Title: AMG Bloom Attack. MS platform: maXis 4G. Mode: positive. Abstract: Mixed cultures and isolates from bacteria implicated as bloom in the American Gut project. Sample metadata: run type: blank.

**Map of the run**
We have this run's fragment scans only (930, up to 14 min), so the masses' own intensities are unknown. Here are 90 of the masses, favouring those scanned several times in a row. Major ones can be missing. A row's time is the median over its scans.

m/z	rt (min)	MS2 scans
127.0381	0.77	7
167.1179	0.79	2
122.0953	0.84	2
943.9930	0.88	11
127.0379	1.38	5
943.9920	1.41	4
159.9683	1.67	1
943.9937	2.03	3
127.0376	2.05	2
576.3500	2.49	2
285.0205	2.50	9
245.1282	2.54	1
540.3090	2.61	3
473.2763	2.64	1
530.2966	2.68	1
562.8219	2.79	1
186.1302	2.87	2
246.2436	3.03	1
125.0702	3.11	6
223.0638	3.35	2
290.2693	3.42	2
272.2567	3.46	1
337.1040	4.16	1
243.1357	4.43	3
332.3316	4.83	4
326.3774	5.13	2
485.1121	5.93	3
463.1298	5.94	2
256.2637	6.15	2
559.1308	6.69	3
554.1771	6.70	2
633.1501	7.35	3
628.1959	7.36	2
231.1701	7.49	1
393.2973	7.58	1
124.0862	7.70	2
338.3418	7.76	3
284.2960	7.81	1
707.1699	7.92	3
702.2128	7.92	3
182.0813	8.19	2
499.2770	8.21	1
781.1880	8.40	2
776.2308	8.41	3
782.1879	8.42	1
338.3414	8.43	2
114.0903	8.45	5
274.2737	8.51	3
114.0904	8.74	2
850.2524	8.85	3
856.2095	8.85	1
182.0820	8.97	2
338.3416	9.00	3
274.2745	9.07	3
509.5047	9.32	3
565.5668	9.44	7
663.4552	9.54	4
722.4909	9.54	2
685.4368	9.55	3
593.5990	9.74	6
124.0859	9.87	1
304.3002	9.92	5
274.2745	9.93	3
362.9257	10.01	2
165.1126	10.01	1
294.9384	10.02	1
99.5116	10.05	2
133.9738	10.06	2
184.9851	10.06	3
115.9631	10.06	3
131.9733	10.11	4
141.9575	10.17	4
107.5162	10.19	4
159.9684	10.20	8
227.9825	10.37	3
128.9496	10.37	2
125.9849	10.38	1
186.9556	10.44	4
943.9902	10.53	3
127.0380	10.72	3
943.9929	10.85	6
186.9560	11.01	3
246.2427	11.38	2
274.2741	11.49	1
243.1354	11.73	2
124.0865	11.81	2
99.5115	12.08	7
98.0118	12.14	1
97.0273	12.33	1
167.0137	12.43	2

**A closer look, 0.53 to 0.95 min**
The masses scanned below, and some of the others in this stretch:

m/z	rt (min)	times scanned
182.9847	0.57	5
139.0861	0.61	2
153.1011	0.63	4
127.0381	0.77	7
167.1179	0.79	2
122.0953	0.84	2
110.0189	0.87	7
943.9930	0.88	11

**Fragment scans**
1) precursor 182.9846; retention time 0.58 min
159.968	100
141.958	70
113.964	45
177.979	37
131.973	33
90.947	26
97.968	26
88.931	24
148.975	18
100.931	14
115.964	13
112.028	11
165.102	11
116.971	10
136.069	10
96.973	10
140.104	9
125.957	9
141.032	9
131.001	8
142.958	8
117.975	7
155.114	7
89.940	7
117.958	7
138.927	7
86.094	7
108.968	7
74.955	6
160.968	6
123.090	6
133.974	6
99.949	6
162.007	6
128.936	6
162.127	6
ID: Reads as inorganic or metal-containing ion.

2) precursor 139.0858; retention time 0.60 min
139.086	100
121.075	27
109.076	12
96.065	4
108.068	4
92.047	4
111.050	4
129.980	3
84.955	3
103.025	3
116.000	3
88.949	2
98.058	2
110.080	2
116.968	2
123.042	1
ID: Ion C7H11N2O+, likely [M+H]+ of C7H10N2O; structure open. A better scan would help confirm this.
Assigned peaks:
  109.076 = C6H9N2+ (loss of CH2O)
  121.075 = C7H9N2+ (loss of H2O)
  139.086 = precursor

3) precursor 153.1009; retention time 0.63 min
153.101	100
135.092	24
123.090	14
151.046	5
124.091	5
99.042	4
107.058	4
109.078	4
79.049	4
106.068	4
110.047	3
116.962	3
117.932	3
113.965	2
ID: Ion C8H13N2O+, likely [M+H]+ of C8H12N2O; structure open. A better scan would help confirm this.
Assigned peaks:
  123.090 = C7H11N2+ (loss of CH2O)
  135.092 = C8H11N2+ (loss of H2O)
  153.101 = precursor

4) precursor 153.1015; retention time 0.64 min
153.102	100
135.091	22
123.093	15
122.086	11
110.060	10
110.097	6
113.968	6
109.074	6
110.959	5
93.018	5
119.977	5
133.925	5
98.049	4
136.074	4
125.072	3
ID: Tentative composition C8H13N2O+.

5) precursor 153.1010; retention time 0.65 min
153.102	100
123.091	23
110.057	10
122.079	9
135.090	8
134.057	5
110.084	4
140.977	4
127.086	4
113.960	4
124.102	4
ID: Ion C8H13N2O+, likely [M+H]+ of C8H12N2O; structure open. A better scan would help confirm this.
Assigned peaks:
  123.091 = C7H11N2+ (loss of CH2O)
  127.086 = C6H11N2O+ (loss of C2H2)
  135.090 = C8H11N2+ (loss of H2O)
  153.102 = precursor
Possible structures for C8H12N2O [M+H]+ (probability):
  CCc1cncc(CCO)n1 (in silico) (4%)
  Cc1cnc(CCO)c(C)n1 (in silico) (3%)
  CCc1cnc(CCO)cn1 (in silico) (3%)
  something else (90%)

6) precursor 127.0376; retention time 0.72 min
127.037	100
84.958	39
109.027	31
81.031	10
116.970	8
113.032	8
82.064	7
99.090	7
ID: Neutral losses: H2O to 109.027.

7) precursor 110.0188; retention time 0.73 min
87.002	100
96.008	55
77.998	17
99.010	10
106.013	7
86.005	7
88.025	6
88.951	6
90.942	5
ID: Reads as inorganic or metal-containing ion.

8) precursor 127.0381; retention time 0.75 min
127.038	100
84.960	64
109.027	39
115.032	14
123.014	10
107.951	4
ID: Tentative composition C6H7O3+.

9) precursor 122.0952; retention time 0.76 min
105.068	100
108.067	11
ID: Tentative composition C8H12N+. A better scan would help confirm this.
Assigned peaks:
  105.068 = C8H9+ (loss of NH3)

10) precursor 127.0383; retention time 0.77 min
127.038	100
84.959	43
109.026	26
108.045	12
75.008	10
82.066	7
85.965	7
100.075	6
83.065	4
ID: Composition C6H7O3+; not identified further.

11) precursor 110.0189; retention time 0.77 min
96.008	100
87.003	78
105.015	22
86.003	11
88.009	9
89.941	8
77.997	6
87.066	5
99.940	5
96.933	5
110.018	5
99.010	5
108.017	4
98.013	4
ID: Reads as inorganic or metal-containing ion.

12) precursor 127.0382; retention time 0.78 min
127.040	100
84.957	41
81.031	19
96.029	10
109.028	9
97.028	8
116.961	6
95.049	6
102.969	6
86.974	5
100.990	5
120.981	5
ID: Composition C6H7O3+; not identified further.

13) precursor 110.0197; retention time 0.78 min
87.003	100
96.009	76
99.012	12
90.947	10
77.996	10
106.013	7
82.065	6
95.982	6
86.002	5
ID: Reads as inorganic or metal-containing ion.

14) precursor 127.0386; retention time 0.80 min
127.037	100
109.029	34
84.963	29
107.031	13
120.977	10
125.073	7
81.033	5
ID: Neutral losses: H2O to 109.029, HF to 107.031, CH2O2 to 81.033.

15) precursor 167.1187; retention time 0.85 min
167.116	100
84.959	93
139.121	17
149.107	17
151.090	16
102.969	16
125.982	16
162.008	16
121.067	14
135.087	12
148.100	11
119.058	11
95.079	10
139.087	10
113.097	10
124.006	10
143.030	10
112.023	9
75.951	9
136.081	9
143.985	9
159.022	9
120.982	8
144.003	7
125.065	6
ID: Tentative composition C9H15N2O+. A better scan would help confirm this. Much of the strong signal is not assigned to this ion.

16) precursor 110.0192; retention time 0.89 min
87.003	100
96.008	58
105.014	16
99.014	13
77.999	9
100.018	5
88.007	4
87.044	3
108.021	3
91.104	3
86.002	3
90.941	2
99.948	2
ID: Reads as inorganic or metal-containing ion.

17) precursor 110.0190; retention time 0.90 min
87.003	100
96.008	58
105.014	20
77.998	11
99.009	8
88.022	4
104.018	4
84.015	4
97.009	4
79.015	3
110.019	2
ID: Reads as inorganic or metal-containing ion.

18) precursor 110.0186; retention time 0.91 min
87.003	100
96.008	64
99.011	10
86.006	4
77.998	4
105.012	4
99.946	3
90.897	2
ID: Reads as inorganic or metal-containing ion.

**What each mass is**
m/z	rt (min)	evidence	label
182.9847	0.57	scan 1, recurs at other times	probably an inorganic or metal-containing ion (perhaps background, or a peak's tail)
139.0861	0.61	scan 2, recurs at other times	probably C7H10N2O [M+H]+ (perhaps background, or a peak's tail)
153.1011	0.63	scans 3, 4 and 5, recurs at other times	probably C8H12N2O [M+H]+ (perhaps background, or a peak's tail)
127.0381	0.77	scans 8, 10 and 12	tentatively C6H7O3+
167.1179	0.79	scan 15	tentatively C9H15N2O+ (the spectrum may be mixed)
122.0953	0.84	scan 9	tentatively C8H12N+
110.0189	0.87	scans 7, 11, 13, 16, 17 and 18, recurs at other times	probably an inorganic or metal-containing ion (perhaps background, or a peak's tail)
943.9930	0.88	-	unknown